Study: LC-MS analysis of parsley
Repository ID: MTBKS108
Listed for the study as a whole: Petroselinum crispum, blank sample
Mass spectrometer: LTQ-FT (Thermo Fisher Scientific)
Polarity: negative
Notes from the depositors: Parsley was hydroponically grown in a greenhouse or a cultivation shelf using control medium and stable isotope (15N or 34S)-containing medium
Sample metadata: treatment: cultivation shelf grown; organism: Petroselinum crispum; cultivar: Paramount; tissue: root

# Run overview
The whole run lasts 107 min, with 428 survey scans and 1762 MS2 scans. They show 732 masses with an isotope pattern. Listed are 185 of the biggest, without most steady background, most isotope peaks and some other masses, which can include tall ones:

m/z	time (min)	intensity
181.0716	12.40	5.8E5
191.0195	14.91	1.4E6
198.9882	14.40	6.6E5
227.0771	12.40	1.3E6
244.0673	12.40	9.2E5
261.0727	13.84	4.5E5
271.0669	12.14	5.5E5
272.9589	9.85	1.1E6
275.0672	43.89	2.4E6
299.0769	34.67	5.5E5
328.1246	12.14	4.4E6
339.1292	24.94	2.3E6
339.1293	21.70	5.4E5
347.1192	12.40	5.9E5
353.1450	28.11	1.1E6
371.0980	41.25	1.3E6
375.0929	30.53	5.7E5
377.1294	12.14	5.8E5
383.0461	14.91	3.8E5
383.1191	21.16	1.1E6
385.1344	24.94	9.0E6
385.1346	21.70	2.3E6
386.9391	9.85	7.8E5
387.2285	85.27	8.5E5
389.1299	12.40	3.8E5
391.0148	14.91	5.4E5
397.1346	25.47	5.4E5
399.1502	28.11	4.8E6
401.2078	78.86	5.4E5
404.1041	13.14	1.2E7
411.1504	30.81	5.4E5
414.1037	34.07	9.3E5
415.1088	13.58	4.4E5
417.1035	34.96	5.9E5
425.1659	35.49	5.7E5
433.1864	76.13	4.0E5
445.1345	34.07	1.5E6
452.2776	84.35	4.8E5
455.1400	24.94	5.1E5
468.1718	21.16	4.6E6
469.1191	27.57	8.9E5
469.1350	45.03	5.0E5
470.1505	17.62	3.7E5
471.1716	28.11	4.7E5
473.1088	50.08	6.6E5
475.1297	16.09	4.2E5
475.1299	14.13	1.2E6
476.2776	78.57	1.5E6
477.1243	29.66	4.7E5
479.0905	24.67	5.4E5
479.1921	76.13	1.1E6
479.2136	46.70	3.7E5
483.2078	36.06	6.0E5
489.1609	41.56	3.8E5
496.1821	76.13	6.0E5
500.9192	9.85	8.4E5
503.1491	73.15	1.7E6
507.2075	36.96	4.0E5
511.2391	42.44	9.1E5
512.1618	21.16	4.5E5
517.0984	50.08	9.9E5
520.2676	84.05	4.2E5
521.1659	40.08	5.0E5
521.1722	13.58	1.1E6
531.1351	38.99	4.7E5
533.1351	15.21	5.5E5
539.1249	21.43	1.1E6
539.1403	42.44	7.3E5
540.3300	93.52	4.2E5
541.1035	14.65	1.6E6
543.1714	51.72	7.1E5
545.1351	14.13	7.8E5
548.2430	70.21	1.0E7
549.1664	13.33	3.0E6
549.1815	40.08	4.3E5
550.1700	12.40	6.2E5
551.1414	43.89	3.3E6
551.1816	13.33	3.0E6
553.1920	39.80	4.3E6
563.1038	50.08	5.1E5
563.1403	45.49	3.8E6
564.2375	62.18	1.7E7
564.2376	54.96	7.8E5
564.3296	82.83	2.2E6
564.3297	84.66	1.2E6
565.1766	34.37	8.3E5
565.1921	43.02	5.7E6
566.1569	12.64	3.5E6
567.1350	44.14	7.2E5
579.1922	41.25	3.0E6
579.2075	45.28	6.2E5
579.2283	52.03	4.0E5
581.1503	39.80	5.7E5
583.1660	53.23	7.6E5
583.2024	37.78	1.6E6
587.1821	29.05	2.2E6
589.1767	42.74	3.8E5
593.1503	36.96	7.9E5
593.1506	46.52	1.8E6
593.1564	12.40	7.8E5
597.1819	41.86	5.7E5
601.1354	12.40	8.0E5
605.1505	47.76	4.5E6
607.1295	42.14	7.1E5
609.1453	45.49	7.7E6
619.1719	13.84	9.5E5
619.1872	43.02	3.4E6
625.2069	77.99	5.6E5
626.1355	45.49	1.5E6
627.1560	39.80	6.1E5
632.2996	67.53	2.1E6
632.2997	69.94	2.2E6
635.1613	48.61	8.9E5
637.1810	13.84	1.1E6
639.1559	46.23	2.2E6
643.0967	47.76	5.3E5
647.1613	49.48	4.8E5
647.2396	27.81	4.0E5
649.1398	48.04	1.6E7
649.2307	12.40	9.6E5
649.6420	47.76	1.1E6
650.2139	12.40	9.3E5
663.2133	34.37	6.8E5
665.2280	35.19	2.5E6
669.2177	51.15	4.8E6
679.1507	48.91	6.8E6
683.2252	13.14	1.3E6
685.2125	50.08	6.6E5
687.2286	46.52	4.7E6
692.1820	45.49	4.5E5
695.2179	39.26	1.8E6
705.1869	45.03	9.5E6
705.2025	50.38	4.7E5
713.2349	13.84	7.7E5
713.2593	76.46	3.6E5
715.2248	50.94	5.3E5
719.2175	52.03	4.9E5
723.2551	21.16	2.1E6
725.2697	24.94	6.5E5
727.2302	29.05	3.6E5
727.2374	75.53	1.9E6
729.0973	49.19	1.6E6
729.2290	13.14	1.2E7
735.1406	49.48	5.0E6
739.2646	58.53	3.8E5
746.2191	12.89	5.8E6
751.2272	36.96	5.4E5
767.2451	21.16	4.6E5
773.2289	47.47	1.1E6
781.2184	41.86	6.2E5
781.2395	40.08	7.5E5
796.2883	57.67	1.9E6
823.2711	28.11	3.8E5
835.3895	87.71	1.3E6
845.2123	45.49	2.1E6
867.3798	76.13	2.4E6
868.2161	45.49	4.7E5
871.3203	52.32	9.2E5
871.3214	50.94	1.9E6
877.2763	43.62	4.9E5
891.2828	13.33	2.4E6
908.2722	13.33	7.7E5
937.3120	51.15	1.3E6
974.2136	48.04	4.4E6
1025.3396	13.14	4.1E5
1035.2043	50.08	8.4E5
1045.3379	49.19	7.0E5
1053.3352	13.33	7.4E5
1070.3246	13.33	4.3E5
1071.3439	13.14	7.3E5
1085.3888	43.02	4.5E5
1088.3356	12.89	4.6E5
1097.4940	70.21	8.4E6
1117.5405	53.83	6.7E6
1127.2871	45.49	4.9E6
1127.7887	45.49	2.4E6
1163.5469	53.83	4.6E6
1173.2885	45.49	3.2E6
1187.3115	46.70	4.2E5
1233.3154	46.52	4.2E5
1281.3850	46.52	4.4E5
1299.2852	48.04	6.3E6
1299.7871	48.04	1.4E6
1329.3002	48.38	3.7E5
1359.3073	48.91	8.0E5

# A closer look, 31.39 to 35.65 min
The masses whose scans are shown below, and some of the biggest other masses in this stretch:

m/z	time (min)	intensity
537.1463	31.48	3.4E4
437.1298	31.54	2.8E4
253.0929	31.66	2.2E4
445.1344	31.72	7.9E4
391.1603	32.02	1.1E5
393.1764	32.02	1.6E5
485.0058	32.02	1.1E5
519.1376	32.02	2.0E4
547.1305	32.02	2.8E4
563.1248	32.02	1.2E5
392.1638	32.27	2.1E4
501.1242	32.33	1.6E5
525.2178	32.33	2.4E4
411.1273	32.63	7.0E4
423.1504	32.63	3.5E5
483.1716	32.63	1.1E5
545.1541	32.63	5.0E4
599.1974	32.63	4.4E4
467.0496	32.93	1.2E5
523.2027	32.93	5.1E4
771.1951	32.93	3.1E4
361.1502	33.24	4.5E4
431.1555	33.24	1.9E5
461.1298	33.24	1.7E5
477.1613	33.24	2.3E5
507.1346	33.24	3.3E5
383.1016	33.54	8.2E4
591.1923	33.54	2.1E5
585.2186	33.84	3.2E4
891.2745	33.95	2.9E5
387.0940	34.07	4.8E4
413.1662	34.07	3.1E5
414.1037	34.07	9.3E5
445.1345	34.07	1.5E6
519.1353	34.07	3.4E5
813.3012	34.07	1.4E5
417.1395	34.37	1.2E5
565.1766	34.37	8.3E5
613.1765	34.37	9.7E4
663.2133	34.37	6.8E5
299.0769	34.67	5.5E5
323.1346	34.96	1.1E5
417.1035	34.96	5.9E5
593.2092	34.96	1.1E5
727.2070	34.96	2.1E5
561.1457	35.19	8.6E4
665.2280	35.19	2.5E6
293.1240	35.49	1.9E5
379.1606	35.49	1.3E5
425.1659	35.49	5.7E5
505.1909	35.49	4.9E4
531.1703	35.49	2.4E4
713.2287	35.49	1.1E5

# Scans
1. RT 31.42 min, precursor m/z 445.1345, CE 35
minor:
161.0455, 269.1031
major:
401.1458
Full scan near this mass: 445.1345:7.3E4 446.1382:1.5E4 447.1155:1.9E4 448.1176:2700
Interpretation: Ion formula C19H25O12-; adduct and structure open.
Peaks:
  401.1458: C18H25O10-
  269.1031: C13H17O6-
  161.0455: C6H9O5-

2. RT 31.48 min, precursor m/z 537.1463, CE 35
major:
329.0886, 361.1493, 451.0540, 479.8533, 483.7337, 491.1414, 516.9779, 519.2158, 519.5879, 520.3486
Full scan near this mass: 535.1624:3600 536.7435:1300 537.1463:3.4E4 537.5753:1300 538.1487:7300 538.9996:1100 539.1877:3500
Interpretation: Ion formula probably C21H29O16-. Much of the strong signal is not assigned to this ion.

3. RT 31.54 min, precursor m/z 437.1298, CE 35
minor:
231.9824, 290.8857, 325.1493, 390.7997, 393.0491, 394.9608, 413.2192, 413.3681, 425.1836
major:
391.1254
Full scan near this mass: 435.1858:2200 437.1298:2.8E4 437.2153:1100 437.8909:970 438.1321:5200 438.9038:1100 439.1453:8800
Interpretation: Ion formula probably C17H25O13-.
Peaks:
  391.1254: C16H23O11-

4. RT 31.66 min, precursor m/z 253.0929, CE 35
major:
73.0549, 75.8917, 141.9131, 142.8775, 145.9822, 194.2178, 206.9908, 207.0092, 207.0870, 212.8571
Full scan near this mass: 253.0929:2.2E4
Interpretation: Ion formula probably C9H17O8-. Much of the strong signal is not assigned to this ion.

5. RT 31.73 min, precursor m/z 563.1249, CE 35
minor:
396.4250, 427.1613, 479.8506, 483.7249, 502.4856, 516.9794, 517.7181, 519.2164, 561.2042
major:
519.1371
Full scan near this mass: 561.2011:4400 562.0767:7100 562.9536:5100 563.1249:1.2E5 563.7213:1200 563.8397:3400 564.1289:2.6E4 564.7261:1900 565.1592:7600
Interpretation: Candidate ion formulas, none certain: C22H27O17- 0.55. If right, neutral C22H28O17, [M-H]-. Neutral losses: CO2 to 519.1371.

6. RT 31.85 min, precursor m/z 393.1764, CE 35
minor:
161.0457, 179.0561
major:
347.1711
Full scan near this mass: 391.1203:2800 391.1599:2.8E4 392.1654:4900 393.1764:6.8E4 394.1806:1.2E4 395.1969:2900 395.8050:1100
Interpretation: Ion formula C17H29O10-; adduct and structure open.
Peaks:
  347.1711: C16H27O8-
  179.0561: C6H11O6-

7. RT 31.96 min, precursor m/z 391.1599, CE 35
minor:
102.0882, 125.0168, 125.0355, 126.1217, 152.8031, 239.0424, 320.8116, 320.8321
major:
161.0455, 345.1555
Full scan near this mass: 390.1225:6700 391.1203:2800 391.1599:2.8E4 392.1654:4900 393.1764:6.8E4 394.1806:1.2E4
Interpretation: Ion formula probably C17H27O10-.
Peaks:
  345.1555: C16H25O8-
  161.0455: C6H9O5-

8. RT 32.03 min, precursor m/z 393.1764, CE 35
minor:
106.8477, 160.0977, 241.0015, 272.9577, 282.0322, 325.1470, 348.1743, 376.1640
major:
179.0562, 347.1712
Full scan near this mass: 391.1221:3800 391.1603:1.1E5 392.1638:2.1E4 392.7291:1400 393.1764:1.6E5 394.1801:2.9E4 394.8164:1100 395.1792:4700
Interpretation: Ion formula C17H29O10-; adduct and structure open.
Peaks:
  347.1712: C16H27O8-
  179.0562: C6H11O6-

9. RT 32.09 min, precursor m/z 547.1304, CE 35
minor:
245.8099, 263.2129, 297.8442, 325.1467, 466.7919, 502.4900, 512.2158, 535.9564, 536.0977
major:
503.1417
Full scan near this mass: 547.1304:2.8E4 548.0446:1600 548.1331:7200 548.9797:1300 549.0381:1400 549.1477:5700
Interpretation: Ion formula probably C22H27O16-.
Peaks:
  503.1417: C21H27O14-

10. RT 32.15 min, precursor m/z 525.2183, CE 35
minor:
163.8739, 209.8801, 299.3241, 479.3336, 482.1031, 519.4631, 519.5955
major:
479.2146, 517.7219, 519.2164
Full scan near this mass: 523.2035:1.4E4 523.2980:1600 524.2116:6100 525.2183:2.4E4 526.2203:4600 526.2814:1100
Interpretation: Ion formula probably C22H37O14-.
Peaks:
  479.2146: C21H35O12-

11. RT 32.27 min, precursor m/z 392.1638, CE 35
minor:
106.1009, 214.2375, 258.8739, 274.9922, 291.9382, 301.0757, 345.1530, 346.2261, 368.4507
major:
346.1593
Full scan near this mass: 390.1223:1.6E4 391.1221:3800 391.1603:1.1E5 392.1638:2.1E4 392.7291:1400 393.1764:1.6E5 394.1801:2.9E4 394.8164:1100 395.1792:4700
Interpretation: Candidate ion formulas, none certain: C19H26N3O4S- 0.17. Neutral losses: CH2O2 to 346.1593.

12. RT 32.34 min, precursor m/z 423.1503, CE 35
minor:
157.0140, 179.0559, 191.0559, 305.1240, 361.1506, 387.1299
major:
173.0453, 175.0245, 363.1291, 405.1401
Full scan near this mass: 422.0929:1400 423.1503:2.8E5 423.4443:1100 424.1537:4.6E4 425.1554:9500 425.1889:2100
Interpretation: Ion formula C17H27O12-; adduct and structure open.
Peaks:
  405.1401: C17H25O11-
  387.1299: C17H23O10-
  363.1291: C15H23O10-
  361.1506: C16H25O9-
  305.1240: C13H21O8-
  191.0559: C7H11O6-
  179.0559: C6H11O6-
  175.0245: C6H7O6-
  173.0453: C7H9O5-
  157.0140: C6H5O5-

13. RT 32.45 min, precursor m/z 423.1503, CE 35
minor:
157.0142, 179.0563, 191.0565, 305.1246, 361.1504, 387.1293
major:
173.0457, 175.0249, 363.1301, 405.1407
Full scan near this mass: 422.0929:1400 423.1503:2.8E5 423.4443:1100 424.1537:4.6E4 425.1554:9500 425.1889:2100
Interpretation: Ion formula C17H27O12-; adduct and structure open.
Peaks:
  405.1407: C17H25O11-
  387.1293: C17H23O10-
  363.1301: C15H23O10-
  361.1504: C16H25O9-
  305.1246: C13H21O8-
  191.0565: C7H11O6-
  179.0563: C6H11O6-
  175.0249: C6H7O6-
  173.0457: C7H9O5-
  157.0142: C6H5O5-

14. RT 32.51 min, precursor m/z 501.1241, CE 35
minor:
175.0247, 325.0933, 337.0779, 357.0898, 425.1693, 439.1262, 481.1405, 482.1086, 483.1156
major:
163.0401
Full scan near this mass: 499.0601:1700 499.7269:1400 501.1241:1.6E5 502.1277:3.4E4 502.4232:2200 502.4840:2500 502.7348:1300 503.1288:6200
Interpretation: Likely formula C21H26O14 ([M-H]-, ion C21H25O14-).
Peaks:
  483.1156: C21H23O13-
  439.1262: C20H23O11-
  337.0779: C12H17O11-
  325.0933: C15H17O8-
  175.0247: C6H7O6-
  163.0401: C9H7O3-
Chance of each structure for C21H26O14 [M-H]-:
  O=C(O)C=Cc1ccc(OC2OC(CO)C(O)C(O)C2OC2OC(C(=O)O)C(O)C(O)C2O)cc1 (in silico) (6%)
  O=C(C=Cc1ccc(O)cc1)OC1OC(CO)C(O)C(O)C1OC1OC(C(=O)O)C(O)C(O)C1O (4%)
  none of these (90%)

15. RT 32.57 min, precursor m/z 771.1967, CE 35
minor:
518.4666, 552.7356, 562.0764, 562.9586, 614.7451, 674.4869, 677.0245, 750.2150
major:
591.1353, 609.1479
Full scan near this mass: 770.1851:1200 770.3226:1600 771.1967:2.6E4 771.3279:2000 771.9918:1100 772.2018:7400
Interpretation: Ion formula probably C33H39O21-.
Peaks:
  609.1479: C27H29O16-
  591.1353: C27H27O15-

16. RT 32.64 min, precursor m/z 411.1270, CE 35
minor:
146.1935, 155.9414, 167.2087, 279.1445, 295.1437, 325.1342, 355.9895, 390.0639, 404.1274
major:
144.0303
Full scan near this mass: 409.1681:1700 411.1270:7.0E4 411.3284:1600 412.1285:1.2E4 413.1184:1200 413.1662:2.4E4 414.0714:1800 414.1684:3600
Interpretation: Likely N6-Threonylcarbamoyladenosine, CC(O)C(NC(=O)Nc1ncnc2c1ncn2C1OC(CO)C(O)C1O)C(=O)O (C15H20N6O8, [M-H]-).
Peaks:
  144.0303: C5H6NO4-
Chance of each structure for C15H20N6O8 [M-H]-:
  N6-Threonylcarbamoyladenosine, CC(O)C(NC(=O)Nc1ncnc2c1ncn2C1OC(CO)C(O)C1O)C(=O)O (85%)
  none of these (15%)

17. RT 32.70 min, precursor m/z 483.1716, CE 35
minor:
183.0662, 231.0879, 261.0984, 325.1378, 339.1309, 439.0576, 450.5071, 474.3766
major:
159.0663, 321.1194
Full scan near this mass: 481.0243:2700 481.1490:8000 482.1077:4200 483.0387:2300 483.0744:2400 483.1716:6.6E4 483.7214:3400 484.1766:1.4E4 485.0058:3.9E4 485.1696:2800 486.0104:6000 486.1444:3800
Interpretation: Ion formula probably C19H31O14-.
Peaks:
  321.1194: C13H21O9-
  261.0984: C11H17O7-
  231.0879: C10H15O6-
  159.0663: C7H11O4-

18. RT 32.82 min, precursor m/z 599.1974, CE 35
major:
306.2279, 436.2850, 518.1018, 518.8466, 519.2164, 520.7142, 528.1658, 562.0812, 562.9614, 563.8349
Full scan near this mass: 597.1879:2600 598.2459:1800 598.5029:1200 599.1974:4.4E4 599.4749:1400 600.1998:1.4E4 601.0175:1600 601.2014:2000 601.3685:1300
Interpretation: Ion formula probably C27H35O15-. Much of the strong signal is not assigned to this ion.

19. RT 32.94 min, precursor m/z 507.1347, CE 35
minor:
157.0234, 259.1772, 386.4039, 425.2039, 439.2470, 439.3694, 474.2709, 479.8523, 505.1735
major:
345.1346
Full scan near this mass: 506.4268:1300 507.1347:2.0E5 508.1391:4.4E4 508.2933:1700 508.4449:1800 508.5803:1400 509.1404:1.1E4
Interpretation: Ion formula probably C20H27O15-.

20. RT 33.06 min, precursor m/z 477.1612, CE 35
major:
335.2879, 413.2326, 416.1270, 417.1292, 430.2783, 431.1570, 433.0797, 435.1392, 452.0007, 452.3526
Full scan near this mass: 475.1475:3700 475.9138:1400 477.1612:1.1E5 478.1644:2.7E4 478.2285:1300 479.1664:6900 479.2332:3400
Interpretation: Ion formula probably C20H29O13-. This ion alone may not settle the call. Much of the strong signal is not assigned to this ion.

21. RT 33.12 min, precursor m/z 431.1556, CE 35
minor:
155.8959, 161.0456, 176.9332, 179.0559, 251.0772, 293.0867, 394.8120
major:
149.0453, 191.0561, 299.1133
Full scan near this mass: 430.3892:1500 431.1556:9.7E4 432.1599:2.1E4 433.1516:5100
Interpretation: Appears at about the same time as scan 20, which has this ion among its fragments, so it may be a piece formed before the scan. From this scan alone: Ion formula C19H27O11-; adduct and structure open.
Peaks:
  299.1133: C14H19O7-
  251.0772: C9H15O8-
  191.0561: C7H11O6-
  179.0559: C6H11O6-
  161.0456: C6H9O5-
  149.0453: C5H9O5-

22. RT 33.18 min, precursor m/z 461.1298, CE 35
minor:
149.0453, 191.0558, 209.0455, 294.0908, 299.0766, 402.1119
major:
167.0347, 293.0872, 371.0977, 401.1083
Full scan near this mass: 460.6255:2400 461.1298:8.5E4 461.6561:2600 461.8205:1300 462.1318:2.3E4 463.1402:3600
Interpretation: Ion formula probably C19H25O13-.
Peaks:
  401.1083: C17H21O11-
  371.0977: C16H19O10-
  299.0766: C13H15O8-
  293.0872: C11H17O9-
  209.0455: C10H9O5-
  191.0558: C7H11O6-
  167.0347: C8H7O4-
  149.0453: C5H9O5-

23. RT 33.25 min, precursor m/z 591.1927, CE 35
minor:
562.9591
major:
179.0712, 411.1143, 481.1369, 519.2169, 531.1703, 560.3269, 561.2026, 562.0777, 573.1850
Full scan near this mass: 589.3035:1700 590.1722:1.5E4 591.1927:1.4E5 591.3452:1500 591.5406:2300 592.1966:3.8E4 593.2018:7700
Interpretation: Ion formula C25H35O16-; adduct and structure open.
Peaks:
  573.1850: C25H33O15-
  531.1703: C23H31O14-
  481.1369: C22H25O12-
  411.1143: C15H23O13-
  179.0712: C10H11O3-

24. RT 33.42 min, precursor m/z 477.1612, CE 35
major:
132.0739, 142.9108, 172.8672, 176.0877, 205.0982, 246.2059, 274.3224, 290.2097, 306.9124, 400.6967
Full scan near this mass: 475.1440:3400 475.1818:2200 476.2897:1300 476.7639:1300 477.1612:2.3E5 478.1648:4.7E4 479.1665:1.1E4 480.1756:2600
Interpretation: Ion formula probably C20H29O13-. This ion alone may not settle the call. Much of the strong signal is not assigned to this ion.

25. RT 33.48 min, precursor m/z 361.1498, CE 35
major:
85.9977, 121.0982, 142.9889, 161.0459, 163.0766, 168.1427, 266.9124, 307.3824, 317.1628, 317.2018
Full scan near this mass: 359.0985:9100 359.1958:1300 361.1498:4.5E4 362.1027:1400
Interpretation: Ion formula probably C16H25O9-. Much of the strong signal is not assigned to this ion.

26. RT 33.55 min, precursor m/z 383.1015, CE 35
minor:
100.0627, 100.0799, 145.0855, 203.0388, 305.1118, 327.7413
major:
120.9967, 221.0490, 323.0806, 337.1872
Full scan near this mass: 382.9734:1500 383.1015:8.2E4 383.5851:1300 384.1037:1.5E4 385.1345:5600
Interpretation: Neutral losses: C2H4O2 to 323.0806, C6H10O5 to 221.0490, C6H12O6 to 203.0388.

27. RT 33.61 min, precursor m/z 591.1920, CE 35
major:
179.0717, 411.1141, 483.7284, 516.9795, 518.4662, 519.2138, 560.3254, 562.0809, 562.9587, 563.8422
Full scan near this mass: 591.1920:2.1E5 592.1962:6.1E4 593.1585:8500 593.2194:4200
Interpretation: Ion formula probably C25H35O16-. Much of the strong signal is not assigned to this ion.

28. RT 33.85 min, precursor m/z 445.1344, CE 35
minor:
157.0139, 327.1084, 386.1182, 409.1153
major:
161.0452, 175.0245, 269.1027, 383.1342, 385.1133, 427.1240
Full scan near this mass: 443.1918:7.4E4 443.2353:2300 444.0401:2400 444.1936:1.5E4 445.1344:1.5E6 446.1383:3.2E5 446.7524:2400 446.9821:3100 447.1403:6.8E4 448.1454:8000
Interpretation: Ion formula C19H25O12-; adduct and structure open. Likely class: Organooxygen compounds.
Peaks:
  427.1240: C19H23O11-
  409.1153: C19H21O10-
  385.1133: C17H21O10-
  383.1342: C18H23O9-
  327.1084: C15H19O8-
  269.1027: C13H17O6-
  175.0245: C6H7O6-
  161.0452: C6H9O5-
  157.0139: C6H5O5-

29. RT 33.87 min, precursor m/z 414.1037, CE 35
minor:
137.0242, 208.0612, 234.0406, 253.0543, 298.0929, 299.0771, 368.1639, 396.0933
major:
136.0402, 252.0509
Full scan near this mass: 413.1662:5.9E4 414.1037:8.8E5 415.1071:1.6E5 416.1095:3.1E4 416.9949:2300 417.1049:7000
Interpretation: Likely formula C17H21NO11 ([M-H]-, ion C17H20NO11-). Likely class: Carboxylic acids and derivatives.
Peaks:
  396.0933: C17H18NO10-
  298.0929: C13H16NO7-
  252.0509: C11H10NO6-
  234.0406: C11H8NO5-
  137.0242: C7H5O3-
  136.0402: C7H6NO2-

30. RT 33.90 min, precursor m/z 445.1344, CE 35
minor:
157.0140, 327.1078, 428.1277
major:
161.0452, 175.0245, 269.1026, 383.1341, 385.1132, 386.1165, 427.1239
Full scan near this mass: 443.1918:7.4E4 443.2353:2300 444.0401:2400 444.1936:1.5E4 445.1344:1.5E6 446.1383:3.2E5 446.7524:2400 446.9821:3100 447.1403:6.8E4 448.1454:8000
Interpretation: Ion formula C19H25O12-; adduct and structure open. Likely class: Organooxygen compounds.
Peaks:
  427.1239: C19H23O11-
  385.1132: C17H21O10-
  383.1341: C18H23O9-
  327.1078: C15H19O8-
  269.1026: C13H17O6-
  175.0245: C6H7O6-
  161.0452: C6H9O5-
  157.0140: C6H5O5-

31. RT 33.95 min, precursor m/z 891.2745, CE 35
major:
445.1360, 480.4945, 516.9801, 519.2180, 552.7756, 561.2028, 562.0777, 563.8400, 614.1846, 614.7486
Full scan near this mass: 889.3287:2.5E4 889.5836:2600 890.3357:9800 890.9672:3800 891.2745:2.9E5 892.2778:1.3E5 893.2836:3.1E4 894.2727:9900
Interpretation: Ion formula probably C38H51O24-. A better scan would help confirm this.

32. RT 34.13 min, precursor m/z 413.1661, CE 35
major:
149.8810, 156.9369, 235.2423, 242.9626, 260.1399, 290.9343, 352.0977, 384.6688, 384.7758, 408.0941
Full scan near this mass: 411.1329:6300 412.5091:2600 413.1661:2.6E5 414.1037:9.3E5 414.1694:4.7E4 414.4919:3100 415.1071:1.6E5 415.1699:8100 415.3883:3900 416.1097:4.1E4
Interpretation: Ion formula probably C16H29O12-. This ion alone may not settle the call. Much of the strong signal is not assigned to this ion.

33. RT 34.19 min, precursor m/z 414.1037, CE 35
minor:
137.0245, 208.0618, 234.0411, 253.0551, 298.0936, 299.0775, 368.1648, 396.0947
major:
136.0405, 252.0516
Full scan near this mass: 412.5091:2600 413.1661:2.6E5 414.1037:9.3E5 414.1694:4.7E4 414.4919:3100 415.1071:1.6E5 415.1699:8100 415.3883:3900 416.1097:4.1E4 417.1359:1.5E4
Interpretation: Likely formula C17H21NO11 ([M-H]-, ion C17H20NO11-). Likely class: Carboxylic acids and derivatives.
Peaks:
  396.0947: C17H18NO10-
  299.0775: C13H15O8-
  298.0936: C13H16NO7-
  252.0516: C11H10NO6-
  234.0411: C11H8NO5-
  136.0405: C7H6NO2-

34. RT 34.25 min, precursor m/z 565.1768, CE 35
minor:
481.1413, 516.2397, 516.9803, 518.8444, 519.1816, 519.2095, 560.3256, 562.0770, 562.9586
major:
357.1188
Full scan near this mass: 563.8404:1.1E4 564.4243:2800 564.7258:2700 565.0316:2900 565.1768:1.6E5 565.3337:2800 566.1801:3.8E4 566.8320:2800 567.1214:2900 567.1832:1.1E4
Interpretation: Ion formula C23H33O16-; adduct and structure open.
Peaks:
  357.1188: C16H21O9-

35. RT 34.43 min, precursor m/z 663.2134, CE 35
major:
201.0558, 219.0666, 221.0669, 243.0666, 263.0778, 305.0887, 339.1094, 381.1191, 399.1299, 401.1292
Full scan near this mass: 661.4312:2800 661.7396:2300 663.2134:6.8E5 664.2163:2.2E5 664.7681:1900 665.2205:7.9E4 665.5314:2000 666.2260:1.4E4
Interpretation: Likely formula C28H40O18 ([M-H]-, ion C28H39O18-). Likely class: Organooxygen compounds.
Peaks:
  401.1292: C14H25O13-
  399.1299: C18H23O10-
  381.1191: C18H21O9-
  339.1094: C16H19O8-
  305.0887: C12H17O9-
  263.0778: C10H15O8-
  243.0666: C14H11O4-
  221.0669: C8H13O7-
  219.0666: C12H11O4-
  201.0558: C12H9O3-

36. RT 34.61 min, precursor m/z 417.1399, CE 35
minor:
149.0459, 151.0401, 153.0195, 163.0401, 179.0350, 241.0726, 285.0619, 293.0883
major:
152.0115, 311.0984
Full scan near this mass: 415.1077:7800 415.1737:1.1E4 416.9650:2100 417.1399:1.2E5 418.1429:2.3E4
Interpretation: Likely formula C18H26O11 ([M-H]-, ion C18H25O11-).
Peaks:
  311.0984: C11H19O10-
  293.0883: C11H17O9-
  285.0619: C12H13O8-
  241.0726: C11H13O6-
  179.0350: C9H7O4-
  163.0401: C9H7O3-
  153.0195: C7H5O4-
  152.0115: C7H4O4-•
  151.0401: C8H7O3-
  149.0459: C5H9O5-
Chance of each structure for C18H26O11 [M-H]-:
  OCC1(O)COC(OCC2OC(OCc3ccc(O)cc3)C(O)C(O)C2O)C1O (27%)
  OCC1OC(OCc2ccc(O)cc2)C(O)C(O)C1(O)C1OCC(O)(CO)C1O (6%)
  Oc1ccc(COC2OC(COC3OCC(O)C(O)C3O)C(O)C(O)C2O)cc1 (3%)
  none of these (64%)

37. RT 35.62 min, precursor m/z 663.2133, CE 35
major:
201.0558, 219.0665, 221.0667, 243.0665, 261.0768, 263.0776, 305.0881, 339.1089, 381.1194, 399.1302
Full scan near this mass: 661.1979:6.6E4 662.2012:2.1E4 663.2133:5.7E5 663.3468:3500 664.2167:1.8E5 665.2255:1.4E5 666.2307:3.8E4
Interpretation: Likely formula C28H40O18 ([M-H]-, ion C28H39O18-). Likely class: Organooxygen compounds.
Peaks:
  399.1302: C18H23O10-
  381.1194: C18H21O9-
  339.1089: C16H19O8-
  305.0881: C12H17O9-
  263.0776: C10H15O8-
  261.0768: C14H13O5-
  243.0665: C14H11O4-
  221.0667: C8H13O7-
  219.0665: C12H11O4-
  201.0558: C12H9O3-

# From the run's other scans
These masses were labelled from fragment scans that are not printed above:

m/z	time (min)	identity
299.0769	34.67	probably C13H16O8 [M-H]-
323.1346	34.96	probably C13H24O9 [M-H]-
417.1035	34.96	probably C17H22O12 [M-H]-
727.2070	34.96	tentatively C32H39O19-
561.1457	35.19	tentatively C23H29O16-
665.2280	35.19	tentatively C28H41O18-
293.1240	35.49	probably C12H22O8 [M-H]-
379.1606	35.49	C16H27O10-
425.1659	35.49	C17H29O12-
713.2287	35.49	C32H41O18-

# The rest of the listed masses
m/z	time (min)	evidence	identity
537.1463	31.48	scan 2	tentatively C21H29O16- (the spectrum may be mixed)
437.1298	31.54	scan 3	tentatively C17H25O13-
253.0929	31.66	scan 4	tentatively C9H17O8- (the spectrum may be mixed)
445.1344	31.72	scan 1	C19H25O12-
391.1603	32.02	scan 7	tentatively C17H27O10-
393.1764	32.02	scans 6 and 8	C17H29O10-
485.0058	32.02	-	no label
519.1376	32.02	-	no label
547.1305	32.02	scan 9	tentatively C22H27O16-
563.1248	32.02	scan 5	no label
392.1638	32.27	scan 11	no label
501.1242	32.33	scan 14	probably C21H26O14 [M-H]-
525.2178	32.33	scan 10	tentatively C22H37O14-
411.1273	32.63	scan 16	likely N6-Threonylcarbamoyladenosine, C15H20N6O8 [M-H]-
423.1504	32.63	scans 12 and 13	C17H27O12-
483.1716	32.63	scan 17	tentatively C19H31O14-
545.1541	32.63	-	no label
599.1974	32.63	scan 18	tentatively C27H35O15- (the spectrum may be mixed)
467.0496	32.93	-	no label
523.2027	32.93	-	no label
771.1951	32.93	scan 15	tentatively C33H39O21-
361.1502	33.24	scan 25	tentatively C16H25O9- (the spectrum may be mixed)
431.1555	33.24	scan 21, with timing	C19H27O11-, probably an in-source fragment of the molecule that gives 477.1613 (tentatively C20H29O13-)
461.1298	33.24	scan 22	tentatively C19H25O13-
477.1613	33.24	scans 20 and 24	tentatively C20H29O13- (the spectrum may be mixed)
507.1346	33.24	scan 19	tentatively C20H27O15-
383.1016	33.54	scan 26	no label
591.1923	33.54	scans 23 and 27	C25H35O16-
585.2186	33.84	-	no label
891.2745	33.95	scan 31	tentatively C38H51O24-
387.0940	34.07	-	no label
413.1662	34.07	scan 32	tentatively C16H29O12- (the spectrum may be mixed)
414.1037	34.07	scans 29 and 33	probably C17H21NO11 [M-H]-
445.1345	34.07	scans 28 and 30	C19H25O12-
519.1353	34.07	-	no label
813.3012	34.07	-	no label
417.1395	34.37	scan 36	probably C18H26O11 [M-H]-
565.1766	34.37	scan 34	C23H33O16-
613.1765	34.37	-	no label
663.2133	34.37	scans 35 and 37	probably C28H40O18 [M-H]-
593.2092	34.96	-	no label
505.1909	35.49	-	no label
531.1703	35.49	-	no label